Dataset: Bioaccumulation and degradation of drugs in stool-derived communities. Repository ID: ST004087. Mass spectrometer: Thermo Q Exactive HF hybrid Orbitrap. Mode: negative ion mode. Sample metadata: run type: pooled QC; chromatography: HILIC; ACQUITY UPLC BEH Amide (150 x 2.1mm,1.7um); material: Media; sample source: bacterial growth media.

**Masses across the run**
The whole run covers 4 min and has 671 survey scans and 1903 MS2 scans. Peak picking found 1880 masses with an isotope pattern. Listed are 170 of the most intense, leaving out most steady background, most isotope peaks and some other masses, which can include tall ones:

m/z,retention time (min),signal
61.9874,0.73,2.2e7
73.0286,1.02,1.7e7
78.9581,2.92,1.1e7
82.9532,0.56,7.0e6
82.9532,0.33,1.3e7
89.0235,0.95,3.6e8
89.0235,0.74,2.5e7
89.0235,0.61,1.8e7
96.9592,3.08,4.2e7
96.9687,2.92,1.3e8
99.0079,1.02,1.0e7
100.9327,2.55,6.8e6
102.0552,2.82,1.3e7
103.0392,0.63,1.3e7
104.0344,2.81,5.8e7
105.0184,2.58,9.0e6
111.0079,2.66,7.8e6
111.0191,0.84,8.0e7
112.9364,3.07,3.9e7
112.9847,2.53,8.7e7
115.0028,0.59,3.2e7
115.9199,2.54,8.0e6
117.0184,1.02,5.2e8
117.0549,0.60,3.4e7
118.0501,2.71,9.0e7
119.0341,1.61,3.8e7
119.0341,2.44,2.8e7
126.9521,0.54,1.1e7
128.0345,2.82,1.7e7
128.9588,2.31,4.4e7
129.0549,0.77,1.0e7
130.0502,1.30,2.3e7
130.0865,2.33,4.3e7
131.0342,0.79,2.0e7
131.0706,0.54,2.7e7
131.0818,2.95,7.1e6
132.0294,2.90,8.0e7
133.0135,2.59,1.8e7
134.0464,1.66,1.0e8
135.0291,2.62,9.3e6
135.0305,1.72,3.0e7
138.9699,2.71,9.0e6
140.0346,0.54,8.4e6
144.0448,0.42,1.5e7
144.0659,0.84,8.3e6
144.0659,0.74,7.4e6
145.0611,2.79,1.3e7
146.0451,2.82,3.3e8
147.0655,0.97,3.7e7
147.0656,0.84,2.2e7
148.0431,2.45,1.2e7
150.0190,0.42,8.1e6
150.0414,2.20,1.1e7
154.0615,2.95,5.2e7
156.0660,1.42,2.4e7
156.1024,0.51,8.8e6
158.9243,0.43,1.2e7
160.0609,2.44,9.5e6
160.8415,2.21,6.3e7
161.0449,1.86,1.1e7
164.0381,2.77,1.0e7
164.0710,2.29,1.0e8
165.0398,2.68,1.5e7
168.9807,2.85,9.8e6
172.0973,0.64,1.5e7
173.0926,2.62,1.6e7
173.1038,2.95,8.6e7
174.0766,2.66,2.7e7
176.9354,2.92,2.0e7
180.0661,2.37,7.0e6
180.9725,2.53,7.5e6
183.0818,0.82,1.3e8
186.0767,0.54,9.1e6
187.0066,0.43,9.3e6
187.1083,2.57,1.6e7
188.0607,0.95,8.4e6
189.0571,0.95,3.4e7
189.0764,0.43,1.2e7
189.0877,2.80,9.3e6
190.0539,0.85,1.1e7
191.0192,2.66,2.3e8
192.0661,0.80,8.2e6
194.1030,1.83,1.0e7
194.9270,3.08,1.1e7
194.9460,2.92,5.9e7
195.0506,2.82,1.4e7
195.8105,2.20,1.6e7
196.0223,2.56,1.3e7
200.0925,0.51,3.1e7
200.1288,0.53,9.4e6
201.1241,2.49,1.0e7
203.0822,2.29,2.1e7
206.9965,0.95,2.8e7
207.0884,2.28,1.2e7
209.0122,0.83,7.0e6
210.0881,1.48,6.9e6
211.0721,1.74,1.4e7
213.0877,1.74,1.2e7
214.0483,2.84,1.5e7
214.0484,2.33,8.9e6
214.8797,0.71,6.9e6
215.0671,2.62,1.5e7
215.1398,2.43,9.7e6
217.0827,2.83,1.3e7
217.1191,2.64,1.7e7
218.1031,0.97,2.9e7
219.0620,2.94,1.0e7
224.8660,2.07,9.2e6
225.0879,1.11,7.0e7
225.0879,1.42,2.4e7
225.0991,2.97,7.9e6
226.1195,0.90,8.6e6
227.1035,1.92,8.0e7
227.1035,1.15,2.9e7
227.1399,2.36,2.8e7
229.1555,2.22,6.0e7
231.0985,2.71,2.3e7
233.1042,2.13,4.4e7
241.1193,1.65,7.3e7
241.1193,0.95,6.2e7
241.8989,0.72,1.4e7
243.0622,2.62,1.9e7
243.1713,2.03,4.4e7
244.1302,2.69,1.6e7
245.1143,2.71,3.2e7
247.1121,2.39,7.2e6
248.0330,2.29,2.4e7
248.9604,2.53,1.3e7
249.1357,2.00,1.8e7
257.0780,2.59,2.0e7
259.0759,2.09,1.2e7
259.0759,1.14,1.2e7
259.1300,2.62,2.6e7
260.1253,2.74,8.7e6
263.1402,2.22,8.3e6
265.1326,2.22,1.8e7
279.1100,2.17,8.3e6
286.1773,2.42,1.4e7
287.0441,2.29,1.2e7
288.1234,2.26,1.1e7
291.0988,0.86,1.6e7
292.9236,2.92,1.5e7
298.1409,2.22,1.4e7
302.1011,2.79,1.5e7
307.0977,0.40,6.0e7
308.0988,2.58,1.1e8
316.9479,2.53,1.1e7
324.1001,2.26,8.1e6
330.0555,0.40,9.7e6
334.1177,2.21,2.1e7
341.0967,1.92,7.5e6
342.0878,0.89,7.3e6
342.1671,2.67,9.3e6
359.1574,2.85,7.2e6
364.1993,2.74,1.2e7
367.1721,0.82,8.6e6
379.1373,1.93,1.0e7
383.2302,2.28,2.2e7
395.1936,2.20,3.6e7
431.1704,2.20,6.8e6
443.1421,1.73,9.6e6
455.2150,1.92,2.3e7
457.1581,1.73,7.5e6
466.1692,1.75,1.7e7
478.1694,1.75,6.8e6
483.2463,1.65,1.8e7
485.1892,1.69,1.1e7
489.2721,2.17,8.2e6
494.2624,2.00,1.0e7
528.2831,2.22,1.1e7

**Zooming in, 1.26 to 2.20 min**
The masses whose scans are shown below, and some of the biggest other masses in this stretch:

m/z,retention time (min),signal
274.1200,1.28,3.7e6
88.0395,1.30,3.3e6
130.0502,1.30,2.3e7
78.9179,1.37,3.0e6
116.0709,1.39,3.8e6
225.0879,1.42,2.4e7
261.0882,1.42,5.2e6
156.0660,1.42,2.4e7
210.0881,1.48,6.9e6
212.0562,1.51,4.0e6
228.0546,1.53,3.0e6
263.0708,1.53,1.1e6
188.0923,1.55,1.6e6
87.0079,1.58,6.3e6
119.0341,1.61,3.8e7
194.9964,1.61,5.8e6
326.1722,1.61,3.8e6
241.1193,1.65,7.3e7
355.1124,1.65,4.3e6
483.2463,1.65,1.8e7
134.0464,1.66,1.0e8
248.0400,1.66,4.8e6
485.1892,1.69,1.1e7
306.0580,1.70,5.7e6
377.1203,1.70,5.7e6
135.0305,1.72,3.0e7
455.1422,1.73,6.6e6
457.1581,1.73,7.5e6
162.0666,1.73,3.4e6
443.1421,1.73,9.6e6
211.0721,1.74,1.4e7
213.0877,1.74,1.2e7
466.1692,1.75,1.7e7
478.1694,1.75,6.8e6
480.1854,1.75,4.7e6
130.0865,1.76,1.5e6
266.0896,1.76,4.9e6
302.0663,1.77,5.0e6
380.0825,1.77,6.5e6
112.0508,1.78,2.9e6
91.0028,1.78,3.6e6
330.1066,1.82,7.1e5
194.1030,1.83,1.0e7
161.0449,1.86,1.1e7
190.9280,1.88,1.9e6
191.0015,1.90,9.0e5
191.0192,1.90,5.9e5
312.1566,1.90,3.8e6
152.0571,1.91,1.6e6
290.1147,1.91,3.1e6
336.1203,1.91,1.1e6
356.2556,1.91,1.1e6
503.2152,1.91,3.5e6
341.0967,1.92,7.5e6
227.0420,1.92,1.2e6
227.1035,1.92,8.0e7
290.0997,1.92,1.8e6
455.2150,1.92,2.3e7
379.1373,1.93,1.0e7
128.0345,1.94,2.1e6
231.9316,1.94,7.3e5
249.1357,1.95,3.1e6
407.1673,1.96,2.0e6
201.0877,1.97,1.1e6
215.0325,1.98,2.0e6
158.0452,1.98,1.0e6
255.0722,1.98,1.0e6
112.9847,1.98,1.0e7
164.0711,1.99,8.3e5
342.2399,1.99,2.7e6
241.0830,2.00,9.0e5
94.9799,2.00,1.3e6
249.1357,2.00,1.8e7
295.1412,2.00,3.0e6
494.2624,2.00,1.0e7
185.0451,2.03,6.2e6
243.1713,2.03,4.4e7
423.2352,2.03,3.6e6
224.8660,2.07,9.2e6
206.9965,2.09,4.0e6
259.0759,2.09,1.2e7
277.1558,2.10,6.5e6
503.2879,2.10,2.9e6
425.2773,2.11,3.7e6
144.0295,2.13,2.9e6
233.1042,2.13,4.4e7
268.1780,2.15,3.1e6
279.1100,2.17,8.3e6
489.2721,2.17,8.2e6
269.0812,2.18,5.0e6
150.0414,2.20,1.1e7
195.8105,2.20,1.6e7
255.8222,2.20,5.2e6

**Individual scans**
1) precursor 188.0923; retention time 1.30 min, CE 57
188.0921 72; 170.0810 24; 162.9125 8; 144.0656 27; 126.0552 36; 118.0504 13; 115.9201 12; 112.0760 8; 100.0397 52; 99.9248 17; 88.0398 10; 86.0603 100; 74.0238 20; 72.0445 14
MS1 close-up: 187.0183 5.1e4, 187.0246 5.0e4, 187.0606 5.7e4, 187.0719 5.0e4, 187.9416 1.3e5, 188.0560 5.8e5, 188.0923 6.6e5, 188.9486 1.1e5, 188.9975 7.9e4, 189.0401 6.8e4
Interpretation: Likely formula C8H15NO4 ([M-H]-, ion C8H14NO4-).
Possible structures for C8H15NO4 [M-H]- (probability):
2 -(Butylamido)-4-hydroxybutanoic acid, CCCC(=O)NC(CCO)C(=O)O 0.19
4-hydroxy-2-(2-methylpropanoylamino)butanoic acid, CC(C)C(=O)NC(CCO)C(=O)O (in silico) 0.03
not listed 0.78
Peaks:
m/z 72.0445 C3H6NO- (loss of C5H8O3)
m/z 74.0238 C2H4NO2- (loss of C6H10O2)
m/z 86.0603 C4H8NO- (loss of C4H6O3)
m/z 88.0398 C3H6NO2- (loss of C5H8O2)
m/z 100.0397 C4H6NO2- (loss of C4H8O2)
m/z 112.0760 C6H10NO- (loss of C2H4O3)
m/z 118.0504 C4H8NO3- (loss of C4H6O)
m/z 126.0552 C6H8NO2- (loss of C2H6O2)
m/z 144.0656 C6H10NO3- (loss of C2H4O)
m/z 170.0810 C8H12NO3- (loss of H2O)
m/z 188.0921 C8H14NO4- precursor

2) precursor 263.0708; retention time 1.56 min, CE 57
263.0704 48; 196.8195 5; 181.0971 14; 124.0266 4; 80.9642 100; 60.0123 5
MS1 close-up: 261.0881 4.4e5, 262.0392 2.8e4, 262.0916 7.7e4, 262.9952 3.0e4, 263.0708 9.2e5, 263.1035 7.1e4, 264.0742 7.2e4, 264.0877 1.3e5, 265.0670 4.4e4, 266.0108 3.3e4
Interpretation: Likely formula C9H16N2O5S ([M-H]-, ion C9H15N2O5S-). Likely class: Carboxylic acids and derivatives.
Peaks:
m/z 80.9642 HO3S- (loss of C9H14N2O2)
m/z 181.0971 C9H13N2O2- (loss of H2O3S)
m/z 263.0704 C9H15N2O5S- precursor

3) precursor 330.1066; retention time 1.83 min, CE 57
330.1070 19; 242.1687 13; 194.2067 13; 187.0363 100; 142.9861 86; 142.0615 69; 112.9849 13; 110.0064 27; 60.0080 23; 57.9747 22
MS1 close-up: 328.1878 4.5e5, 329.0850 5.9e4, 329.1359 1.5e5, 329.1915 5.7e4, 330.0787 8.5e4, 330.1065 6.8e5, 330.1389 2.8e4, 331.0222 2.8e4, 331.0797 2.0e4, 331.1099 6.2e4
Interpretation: [M-H]-, C12H21N5O2S2, CNC(=C[N+](=O)[O-])NCCSCc1csc(CN(C)C)n1, nizatidine [level 2] Alternative with the same formula: CN=C(C[N+](=O)[O-])NCCSCc1csc(CN(C)C)n1. (Organoheterocyclic compounds > Azoles).
Peaks:
m/z 57.9747 CNS-
m/z 60.0080 CH2NO2-
m/z 110.0064 C5H4NS-
m/z 142.0615 C5H8N3O2- (loss of C7H12N2S2)
m/z 142.9861 C5H5NS2-•
m/z 187.0363 C7H11N2S2- (loss of C5H9N3O2)
m/z 330.1070 C12H20N5O2S2- precursor

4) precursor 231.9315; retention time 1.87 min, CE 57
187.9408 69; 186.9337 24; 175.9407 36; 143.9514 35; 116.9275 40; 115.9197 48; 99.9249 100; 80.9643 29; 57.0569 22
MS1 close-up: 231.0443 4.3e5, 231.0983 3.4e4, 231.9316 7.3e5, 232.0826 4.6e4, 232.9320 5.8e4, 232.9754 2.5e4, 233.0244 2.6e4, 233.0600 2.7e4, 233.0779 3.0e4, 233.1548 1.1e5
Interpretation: Reads as inorganic or metal-containing ion.

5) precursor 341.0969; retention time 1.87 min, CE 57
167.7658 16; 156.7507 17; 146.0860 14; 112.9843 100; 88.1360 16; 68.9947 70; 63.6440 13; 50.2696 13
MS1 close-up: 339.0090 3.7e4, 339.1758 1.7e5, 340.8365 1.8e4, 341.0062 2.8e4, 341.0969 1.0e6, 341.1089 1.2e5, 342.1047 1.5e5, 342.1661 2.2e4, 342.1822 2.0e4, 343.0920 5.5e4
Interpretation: [M+CF3COO]- of C10H16N2O4; a weak lead is Pyroglutamylvaline, CC(C)C(NC(=O)C1CCC(=O)N1)C(=O)O or something close to it. Likely class: Carboxylic acids and derivatives. Another ion of the same compound would help confirm this.
Peaks:
m/z 68.9947 CF3-
m/z 112.9843 C2F3O2-

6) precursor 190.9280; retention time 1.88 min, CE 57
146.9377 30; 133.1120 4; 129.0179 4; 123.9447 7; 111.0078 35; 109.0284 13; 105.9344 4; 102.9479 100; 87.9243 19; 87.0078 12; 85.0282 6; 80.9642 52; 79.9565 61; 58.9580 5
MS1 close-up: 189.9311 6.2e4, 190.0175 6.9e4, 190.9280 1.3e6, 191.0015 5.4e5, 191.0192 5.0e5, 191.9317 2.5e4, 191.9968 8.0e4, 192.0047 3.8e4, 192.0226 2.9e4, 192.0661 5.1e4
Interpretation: Reads as inorganic or metal-containing ion.

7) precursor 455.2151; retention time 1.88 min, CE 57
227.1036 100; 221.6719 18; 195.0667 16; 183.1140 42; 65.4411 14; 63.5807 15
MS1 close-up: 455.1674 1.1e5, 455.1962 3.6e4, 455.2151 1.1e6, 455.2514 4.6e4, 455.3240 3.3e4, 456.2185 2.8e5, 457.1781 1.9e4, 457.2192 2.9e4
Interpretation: Appears at about the same time as scan 5, and the two masses fit one molecule, C10H16N2O4, as [M+CF3COO]- there and [2M-H]- here. The ion is then C20H31N4O8-.
Peaks:
m/z 183.1140 C9H15N2O2-
m/z 195.0667 C11H7N4-
m/z 227.1036 C10H15N2O4-

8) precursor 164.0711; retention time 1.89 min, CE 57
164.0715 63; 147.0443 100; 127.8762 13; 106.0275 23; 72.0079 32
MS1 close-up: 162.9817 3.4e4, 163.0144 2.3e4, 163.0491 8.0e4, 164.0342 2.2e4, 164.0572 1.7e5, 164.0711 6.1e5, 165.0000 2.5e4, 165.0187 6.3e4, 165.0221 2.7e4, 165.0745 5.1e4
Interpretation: [M-H]- of C9H11NO2; a weak lead is Phenylalanine, NC(Cc1ccccc1)C(=O)O or something close to it. Likely class: Carboxylic acids and derivatives.
Possible structures for C9H11NO2 [M-H]- (probability):
Phenylalanine, NC(Cc1ccccc1)C(=O)O 0.42
not listed 0.58
Peaks:
m/z 72.0079 C2H2NO2- (loss of C7H8)
m/z 147.0443 C9H7O2- (loss of NH3)
m/z 164.0715 C9H10NO2- precursor

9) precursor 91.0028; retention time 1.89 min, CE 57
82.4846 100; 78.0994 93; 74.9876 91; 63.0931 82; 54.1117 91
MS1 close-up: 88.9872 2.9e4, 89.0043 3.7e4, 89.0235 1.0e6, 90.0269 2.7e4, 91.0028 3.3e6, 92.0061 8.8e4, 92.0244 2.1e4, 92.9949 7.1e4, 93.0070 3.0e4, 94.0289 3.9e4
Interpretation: Reads as inorganic or metal-containing ion. A better scan would help confirm this.

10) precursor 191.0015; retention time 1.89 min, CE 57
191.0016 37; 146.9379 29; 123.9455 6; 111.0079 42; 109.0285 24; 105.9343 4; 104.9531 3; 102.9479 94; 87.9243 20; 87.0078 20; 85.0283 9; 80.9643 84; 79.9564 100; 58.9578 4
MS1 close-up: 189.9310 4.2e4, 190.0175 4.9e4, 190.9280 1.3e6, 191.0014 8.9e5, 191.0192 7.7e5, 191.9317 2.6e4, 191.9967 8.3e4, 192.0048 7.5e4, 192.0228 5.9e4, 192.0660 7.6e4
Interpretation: Ion formula probably C6H7O5S-. The spectrum may be mixed.
Peaks:
m/z 80.9643 HO3S- (loss of C6H6O2)
m/z 85.0283 C4H5O2- (loss of C2H2O3S)
m/z 87.0078 C3H3O3- (loss of C3H4O2S)
m/z 109.0285 C6H5O2- (loss of H2O3S)
m/z 111.0079 C5H3O3- (loss of CH4O2S)
m/z 191.0016 C6H7O5S- precursor

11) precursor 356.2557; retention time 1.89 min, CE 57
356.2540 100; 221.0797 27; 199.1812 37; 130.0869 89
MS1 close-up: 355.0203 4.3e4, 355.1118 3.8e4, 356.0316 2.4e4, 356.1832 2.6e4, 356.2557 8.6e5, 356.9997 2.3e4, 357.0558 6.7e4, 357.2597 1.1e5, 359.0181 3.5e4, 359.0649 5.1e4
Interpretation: Ion formula probably C18H34N3O4-.
Peaks:
m/z 130.0869 C6H12NO2-
m/z 199.1812 C11H23N2O- (loss of C7H11NO3)
m/z 356.2540 C18H34N3O4- precursor

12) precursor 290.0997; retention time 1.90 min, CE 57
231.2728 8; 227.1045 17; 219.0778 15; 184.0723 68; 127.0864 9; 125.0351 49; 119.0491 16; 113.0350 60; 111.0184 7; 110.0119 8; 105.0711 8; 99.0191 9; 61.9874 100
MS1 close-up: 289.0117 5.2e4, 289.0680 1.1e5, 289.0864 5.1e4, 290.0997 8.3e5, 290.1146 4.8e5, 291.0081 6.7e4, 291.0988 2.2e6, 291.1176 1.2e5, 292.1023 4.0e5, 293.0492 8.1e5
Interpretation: Elutes with scan 5, and the two masses fit one molecule, C10H16N2O4, as [M+CF3COO]- there and [M+NO3]- here. Without that clue: Formula candidates: C10H16N3O7-, score 0.59. Under C10H16N3O7-: assigned product ions: 184.0723 C7H10N3O3-, 127.0864 C6H11N2O-, 125.0351 C5H5N2O2-, 119.0491 C8H7O-, 113.0350 C4H5N2O2-, 111.0184 C4H3N2O2-, 105.0711 C8H9-, 99.0191 C3H3N2O2-.

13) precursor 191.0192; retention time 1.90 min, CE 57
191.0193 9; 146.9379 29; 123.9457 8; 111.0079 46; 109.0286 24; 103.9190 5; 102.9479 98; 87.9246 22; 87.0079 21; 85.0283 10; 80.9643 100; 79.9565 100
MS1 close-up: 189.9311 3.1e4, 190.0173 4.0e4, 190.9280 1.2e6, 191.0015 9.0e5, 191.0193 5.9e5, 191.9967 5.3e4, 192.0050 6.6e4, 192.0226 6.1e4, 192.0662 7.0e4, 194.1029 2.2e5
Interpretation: Ion formula C6H7O7-; adduct and structure open. Some main peaks are unassigned, so the spectrum may be mixed. The spectrum may be mixed.

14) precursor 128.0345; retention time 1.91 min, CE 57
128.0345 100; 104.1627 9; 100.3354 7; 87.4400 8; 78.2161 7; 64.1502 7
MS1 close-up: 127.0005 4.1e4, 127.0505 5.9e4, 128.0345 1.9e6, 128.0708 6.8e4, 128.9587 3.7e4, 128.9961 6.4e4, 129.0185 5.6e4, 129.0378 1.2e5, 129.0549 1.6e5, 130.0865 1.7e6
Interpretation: Ion formula probably C5H6NO3-. A better scan would help confirm this.

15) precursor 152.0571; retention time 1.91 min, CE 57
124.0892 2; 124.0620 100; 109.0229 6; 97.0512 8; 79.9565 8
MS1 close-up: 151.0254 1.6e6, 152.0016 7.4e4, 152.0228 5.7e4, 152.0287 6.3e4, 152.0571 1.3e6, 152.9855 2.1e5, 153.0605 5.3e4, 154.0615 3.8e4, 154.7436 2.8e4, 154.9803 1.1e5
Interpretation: Ion formula probably C5H6N5O-.

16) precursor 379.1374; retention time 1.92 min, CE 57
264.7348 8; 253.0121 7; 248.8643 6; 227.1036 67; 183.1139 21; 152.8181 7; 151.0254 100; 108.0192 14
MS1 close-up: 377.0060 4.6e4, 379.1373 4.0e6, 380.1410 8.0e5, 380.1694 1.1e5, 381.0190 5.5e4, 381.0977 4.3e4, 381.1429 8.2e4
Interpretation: No confident match or formula.

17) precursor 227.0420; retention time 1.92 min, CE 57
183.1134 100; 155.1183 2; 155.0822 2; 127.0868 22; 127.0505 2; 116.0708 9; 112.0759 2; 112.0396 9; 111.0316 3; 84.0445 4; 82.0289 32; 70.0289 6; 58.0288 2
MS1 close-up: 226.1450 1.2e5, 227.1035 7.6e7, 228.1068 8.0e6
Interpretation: Ion formula C7H7N4O5-; adduct and structure open. Another ion of the same compound would help confirm this. The spectrum may be mixed.

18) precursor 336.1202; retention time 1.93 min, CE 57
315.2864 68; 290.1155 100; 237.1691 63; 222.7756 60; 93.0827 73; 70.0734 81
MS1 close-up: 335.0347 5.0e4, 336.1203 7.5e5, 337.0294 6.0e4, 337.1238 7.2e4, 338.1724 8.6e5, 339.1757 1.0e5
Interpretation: Ion formula probably C15H18N3O6-. A better scan would help confirm this. Some main peaks are unassigned, so the spectrum may be mixed.

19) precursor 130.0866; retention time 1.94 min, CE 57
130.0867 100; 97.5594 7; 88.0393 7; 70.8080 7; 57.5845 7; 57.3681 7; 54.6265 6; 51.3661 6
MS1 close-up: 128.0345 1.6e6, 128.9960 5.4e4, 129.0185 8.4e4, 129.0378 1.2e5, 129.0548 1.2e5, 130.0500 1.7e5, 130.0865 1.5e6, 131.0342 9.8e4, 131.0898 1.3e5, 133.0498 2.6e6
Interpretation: Ion formula C6H12NO2-; adduct and structure open. A better scan would help confirm this.

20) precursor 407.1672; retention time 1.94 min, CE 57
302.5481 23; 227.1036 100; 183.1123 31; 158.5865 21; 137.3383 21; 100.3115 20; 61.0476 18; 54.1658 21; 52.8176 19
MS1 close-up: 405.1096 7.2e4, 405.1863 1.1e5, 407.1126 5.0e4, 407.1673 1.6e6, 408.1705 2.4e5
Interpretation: Ion formula probably C16H27N2O10-. Some main peaks are unassigned, so the spectrum may be mixed.

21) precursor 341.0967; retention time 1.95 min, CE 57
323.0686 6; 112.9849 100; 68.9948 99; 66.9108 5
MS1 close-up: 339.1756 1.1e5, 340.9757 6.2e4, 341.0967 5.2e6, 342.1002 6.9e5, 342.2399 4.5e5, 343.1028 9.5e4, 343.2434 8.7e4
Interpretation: [M+CF3COO]- of C10H16N2O4; a weak lead is Pyroglutamylvaline, CC(C)C(NC(=O)C1CCC(=O)N1)C(=O)O or something close to it. Likely class: Carboxylic acids and derivatives. Another ion of the same compound would help confirm this.
Peaks:
m/z 68.9948 CF3-
m/z 112.9849 C2F3O2-

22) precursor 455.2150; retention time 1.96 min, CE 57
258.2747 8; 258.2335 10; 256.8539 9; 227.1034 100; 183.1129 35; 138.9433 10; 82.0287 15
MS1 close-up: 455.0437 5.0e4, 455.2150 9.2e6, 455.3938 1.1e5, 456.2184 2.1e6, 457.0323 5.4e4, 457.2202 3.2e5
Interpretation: Appears at about the same time as scan 5, and together they fit one molecule, C10H16N2O4, as [M+CF3COO]- there and [2M-H]- here. That would make the ion C20H31N4O8-.
Peaks:
m/z 82.0287 C4H4NO-
m/z 183.1129 C9H15N2O2-
m/z 227.1034 C10H15N2O4-

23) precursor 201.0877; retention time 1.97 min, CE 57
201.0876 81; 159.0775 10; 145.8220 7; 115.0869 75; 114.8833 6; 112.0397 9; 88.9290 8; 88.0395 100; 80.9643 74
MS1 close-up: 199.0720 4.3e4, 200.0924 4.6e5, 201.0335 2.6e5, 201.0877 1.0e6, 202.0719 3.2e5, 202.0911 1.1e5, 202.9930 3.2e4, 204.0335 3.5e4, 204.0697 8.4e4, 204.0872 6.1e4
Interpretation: Likely 2-[[(2S)-2-acetamidopropanoyl]amino]propanoic acid, CC(=O)NC(C)C(=O)NC(C)C(=O)O or a close isomer (C8H14N2O4, [M-H]-). Likely class: Carboxylic acids and derivatives.
Peaks:
m/z 88.0395 C3H6NO2- (loss of C5H7NO2)
m/z 112.0397 C5H6NO2- (loss of C3H7NO2)
m/z 115.0869 C5H11N2O- (loss of C3H2O3)
m/z 159.0775 C6H11N2O3- (loss of C2H2O)
m/z 201.0876 C8H13N2O4- precursor

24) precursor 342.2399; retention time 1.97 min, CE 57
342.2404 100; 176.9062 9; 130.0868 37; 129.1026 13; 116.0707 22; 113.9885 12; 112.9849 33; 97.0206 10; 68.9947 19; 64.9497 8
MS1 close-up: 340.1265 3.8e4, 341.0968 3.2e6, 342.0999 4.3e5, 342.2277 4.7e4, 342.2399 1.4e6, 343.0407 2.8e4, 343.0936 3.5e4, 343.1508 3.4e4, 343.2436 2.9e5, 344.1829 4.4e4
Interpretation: Likely formula C17H33N3O4 ([M-H]-, ion C17H32N3O4-).

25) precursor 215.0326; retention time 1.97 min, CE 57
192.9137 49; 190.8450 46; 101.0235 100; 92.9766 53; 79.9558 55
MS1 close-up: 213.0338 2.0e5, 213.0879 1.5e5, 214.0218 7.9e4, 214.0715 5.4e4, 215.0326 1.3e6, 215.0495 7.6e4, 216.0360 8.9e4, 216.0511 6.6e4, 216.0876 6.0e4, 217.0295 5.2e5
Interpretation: Reads as inorganic or metal-containing ion.

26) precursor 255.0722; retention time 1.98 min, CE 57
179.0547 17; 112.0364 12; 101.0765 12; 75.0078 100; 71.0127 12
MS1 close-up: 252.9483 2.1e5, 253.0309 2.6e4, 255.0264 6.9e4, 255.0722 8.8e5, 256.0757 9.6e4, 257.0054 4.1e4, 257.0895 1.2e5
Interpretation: Likely formula C8H16O9 ([M-H]-, ion C8H15O9-).
Possible structures for C8H16O9 [M-H]- (probability):
2,3,4,5,6,7,8-heptahydroxyoctanoic acid, O=C(O)C(O)C(O)C(O)C(O)C(O)C(O)CO 0.12
not listed 0.88
Peaks:
m/z 71.0127 C3H3O2- (loss of C5H12O7)
m/z 75.0078 C2H3O3- (loss of C6H12O6)
m/z 179.0547 C6H11O6- (loss of C2H4O3)

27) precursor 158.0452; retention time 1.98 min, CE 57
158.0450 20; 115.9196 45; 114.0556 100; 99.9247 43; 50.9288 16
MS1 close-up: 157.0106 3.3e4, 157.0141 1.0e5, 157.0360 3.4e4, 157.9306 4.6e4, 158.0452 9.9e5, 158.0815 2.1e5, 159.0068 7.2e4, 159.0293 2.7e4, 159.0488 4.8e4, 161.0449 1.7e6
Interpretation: Likely formula C6H9NO4 ([M-H]-, ion C6H8NO4-).

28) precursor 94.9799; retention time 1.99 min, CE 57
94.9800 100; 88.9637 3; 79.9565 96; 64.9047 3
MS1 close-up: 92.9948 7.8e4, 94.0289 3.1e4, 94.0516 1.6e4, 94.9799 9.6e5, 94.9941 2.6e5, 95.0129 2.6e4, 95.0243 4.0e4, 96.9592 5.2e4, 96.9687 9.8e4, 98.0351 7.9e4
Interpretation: [M-H]- of CH4O3S, probably Methanesulfonic acid, CS(=O)(=O)O. A better scan would help confirm this.
Possible structures for CH4O3S [M-H]- (probability):
Methanesulfonic acid, CS(=O)(=O)O 0.76
not listed 0.24

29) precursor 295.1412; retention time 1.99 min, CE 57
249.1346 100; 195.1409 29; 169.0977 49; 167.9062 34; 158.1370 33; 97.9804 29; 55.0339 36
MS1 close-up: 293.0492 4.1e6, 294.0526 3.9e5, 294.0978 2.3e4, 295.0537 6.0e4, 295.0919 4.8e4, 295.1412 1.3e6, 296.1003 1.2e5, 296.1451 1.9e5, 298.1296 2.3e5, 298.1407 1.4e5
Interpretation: Ion formula C13H19N4O4-; adduct and structure open. Another ion of the same compound would help confirm this.

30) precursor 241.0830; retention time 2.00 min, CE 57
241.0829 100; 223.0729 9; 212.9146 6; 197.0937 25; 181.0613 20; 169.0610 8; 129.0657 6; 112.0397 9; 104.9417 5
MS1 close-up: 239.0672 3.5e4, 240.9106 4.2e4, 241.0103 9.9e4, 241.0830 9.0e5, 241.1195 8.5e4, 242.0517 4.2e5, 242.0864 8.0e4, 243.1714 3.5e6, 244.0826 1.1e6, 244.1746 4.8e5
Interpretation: Ion formula C10H13N2O5-; adduct and structure open. A better scan would help confirm this.

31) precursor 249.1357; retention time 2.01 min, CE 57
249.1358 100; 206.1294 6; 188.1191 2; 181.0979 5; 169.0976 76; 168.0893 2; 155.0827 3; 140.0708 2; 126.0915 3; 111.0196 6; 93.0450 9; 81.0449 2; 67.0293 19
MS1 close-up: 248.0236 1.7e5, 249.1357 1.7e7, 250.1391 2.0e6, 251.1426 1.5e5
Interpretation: [M-H]- of C12H18N4O2; a weak lead is Cyclo(histidyl-leucyl), CC(C)CC1NC(=O)C(Cc2cnc[nH]2)NC1=O or something close to it. Likely class: Carboxylic acids and derivatives.
Peaks:
m/z 67.0293 C3H3N2- (loss of C9H14N2O2)
m/z 93.0450 C5H5N2- (loss of C7H12N2O2)
m/z 111.0196 C4H3N2O2- (loss of C8H14N2)
m/z 169.0976 C8H13N2O2- (loss of C4H4N2)
m/z 181.0979 C9H13N2O2- (loss of C3H4N2)
m/z 206.1294 C11H16N3O- (loss of HNCO)
m/z 249.1358 C12H17N4O2- precursor

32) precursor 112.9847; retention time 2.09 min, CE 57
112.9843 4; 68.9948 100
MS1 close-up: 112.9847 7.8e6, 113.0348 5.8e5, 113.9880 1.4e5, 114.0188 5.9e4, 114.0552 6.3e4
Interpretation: [M-H]- of C2HF3O2, probably Trifluoroacetic acid, O=C(O)C(F)(F)F. Likely class: Carboxylic acids and derivatives. A better scan would help confirm this.
Possible structures for C2HF3O2 [M-H]- (probability):
Trifluoroacetic acid, O=C(O)C(F)(F)F 0.77
not listed 0.23
Peaks:
m/z 68.9948 CF3- (loss of CO2)
m/z 112.9843 C2F3O2- precursor

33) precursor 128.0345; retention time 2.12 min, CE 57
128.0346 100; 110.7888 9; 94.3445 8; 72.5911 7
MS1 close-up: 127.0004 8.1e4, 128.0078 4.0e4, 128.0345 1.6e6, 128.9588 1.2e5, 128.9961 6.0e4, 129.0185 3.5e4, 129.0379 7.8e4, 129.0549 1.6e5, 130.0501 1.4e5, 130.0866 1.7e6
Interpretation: Ion formula probably C5H6NO3-. A better scan would help confirm this.

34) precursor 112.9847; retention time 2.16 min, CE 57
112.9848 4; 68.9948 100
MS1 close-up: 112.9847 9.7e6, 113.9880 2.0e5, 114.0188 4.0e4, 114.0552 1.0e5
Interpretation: [M-H]- of C2HF3O2, probably Trifluoroacetic acid, O=C(O)C(F)(F)F. Likely class: Carboxylic acids and derivatives. A better scan would help confirm this.
Possible structures for C2HF3O2 [M-H]- (probability):
Trifluoroacetic acid, O=C(O)C(F)(F)F 0.77
not listed 0.23
Peaks:
m/z 68.9948 CF3- (loss of CO2)
m/z 112.9848 C2F3O2- precursor

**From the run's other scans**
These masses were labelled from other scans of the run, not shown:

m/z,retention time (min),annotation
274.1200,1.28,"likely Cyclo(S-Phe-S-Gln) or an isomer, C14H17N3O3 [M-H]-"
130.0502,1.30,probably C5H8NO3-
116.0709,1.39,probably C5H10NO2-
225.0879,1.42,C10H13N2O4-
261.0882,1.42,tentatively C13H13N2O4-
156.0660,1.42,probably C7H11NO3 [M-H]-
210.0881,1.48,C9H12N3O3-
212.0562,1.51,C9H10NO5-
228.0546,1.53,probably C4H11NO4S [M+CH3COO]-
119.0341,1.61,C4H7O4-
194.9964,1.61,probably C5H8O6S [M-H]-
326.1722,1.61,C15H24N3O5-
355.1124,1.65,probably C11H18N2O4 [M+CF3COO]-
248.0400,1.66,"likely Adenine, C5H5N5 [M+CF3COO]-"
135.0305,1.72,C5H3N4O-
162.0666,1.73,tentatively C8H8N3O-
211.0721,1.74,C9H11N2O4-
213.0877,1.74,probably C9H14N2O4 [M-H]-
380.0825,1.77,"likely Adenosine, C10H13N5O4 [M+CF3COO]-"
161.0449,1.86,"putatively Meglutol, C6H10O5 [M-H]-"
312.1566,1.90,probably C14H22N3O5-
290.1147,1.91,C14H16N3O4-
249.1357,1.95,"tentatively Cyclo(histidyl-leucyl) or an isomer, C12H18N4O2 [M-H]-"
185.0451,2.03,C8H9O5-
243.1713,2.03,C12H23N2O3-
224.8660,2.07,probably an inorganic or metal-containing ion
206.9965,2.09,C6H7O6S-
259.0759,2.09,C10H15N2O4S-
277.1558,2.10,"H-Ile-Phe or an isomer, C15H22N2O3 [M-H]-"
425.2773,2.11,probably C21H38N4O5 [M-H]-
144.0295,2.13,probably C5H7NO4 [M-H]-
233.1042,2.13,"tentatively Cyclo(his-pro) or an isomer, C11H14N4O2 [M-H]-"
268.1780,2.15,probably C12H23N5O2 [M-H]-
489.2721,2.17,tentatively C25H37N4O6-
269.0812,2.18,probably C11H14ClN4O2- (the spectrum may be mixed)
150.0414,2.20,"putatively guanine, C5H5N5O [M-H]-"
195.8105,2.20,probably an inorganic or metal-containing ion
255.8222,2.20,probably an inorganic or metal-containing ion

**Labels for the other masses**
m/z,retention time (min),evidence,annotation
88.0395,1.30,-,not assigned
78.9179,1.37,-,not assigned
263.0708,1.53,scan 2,probably C9H16N2O5S [M-H]-
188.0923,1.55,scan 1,probably C8H15NO4 [M-H]-
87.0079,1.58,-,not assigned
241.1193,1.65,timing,probably [M-H]- of the molecule that gives 355.1124 (C11H18N2O4)
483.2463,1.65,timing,probably [2M-H]- of the molecule that gives 355.1124 (C11H18N2O4)
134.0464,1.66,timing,probably [M-H]- of the molecule that gives 248.0400 (likely Adenine)
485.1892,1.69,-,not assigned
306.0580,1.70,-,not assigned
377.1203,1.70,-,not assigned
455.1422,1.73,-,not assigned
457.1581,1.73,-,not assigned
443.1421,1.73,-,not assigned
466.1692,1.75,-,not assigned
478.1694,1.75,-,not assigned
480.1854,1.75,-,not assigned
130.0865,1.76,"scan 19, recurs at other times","probably C6H12NO2- (perhaps background, or a peak's tail)"
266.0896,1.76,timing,probably [M-H]- of the molecule that gives 380.0825 (likely Adenosine)
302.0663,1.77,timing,probably [M+Cl]- of the molecule that gives 380.0825 (likely Adenosine)
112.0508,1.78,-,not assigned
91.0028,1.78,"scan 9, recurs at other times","probably an inorganic or metal-containing ion (perhaps background, or a peak's tail)"
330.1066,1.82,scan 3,"putatively nizatidine or an isomer, C12H21N5O2S2 [M-H]-"
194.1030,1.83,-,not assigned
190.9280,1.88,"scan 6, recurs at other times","probably an inorganic or metal-containing ion (perhaps background, or a peak's tail)"
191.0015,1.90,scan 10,tentatively C6H7O5S- (the spectrum may be mixed)
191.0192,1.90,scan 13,probably C6H7O7- (the spectrum may be mixed)
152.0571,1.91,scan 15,tentatively C5H6N5O-
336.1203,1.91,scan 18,tentatively C15H18N3O6- (the spectrum may be mixed)
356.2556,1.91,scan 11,tentatively C18H34N3O4-
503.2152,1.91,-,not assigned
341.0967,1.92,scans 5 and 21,"tentatively Pyroglutamylvaline or an isomer, C10H16N2O4 [M+CF3COO]-"
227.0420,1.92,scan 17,probably C7H7N4O5- (the spectrum may be mixed)
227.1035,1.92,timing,probably [M-H]- of the molecule that gives 341.0967 (tentatively Pyroglutamylvaline or an isomer)
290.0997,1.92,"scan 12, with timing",probably [M+NO3]- of the molecule that gives 341.0967 (tentatively Pyroglutamylvaline or an isomer)
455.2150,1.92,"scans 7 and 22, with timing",probably [2M-H]- of the molecule that gives 341.0967 (tentatively Pyroglutamylvaline or an isomer)
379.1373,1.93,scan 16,not assigned
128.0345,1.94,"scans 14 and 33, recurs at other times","tentatively C5H6NO3- (perhaps background, or a peak's tail)"
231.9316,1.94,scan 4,probably an inorganic or metal-containing ion
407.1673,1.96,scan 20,tentatively C16H27N2O10- (the spectrum may be mixed)
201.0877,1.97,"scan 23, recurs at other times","likely 2-[[(2S)-2-acetamidopropanoyl]amino]propanoic acid or an isomer, C8H14N2O4 [M-H]- (perhaps background, or a peak's tail)"
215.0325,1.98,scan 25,probably an inorganic or metal-containing ion
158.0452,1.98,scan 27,probably C6H9NO4 [M-H]-
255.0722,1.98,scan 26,probably C8H16O9 [M-H]-
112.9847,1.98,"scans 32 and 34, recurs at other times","likely Trifluoroacetic acid, C2HF3O2 [M-H]-, usually a lab contaminant (perhaps background, or a peak's tail)"
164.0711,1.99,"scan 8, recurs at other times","tentatively Phenylalanine or an isomer, C9H11NO2 [M-H]- (perhaps background, or a peak's tail)"
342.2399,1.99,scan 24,probably C17H33N3O4 [M-H]-
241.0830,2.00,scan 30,probably C10H13N2O5-
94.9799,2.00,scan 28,"likely Methanesulfonic acid, CH4O3S [M-H]-, usually a lab contaminant"
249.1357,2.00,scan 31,"tentatively Cyclo(histidyl-leucyl) or an isomer, C12H18N4O2 [M-H]-"
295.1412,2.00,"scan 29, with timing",probably [M+HCOO]- of the molecule that gives 249.1357 (tentatively Cyclo(histidyl-leucyl) or an isomer)
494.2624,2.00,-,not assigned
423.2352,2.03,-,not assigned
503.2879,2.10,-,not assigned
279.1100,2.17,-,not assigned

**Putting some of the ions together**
- At 1.65 min, 3 masses probably come from one molecule, C11H18N2O4: 355.1124 [M+CF3COO]-, 241.1193 [M-H]- and 483.2463 [2M-H]-.
- At 1.66 min, 2 masses probably come from one molecule, likely Adenine (C5H5N5): 248.0400 [M+CF3COO]- and 134.0464 [M-H]-.
- At 1.77 min, 3 masses probably come from one molecule, likely Adenosine (C10H13N5O4): 380.0825 [M+CF3COO]-, 266.0896 [M-H]- and 302.0663 [M+Cl]-.
- At 1.92 min, 4 masses probably come from one molecule, tentatively Pyroglutamylvaline or an isomer (C10H16N2O4): 341.0967 [M+CF3COO]-, 227.1035 [M-H]-, 290.0997 [M+NO3]- and 455.2150 [2M-H]-.
- At 2.00 min, 2 masses probably come from one molecule, tentatively Cyclo(histidyl-leucyl) or an isomer (C12H18N4O2): 249.1357 [M-H]- and 295.1412 [M+HCOO]-.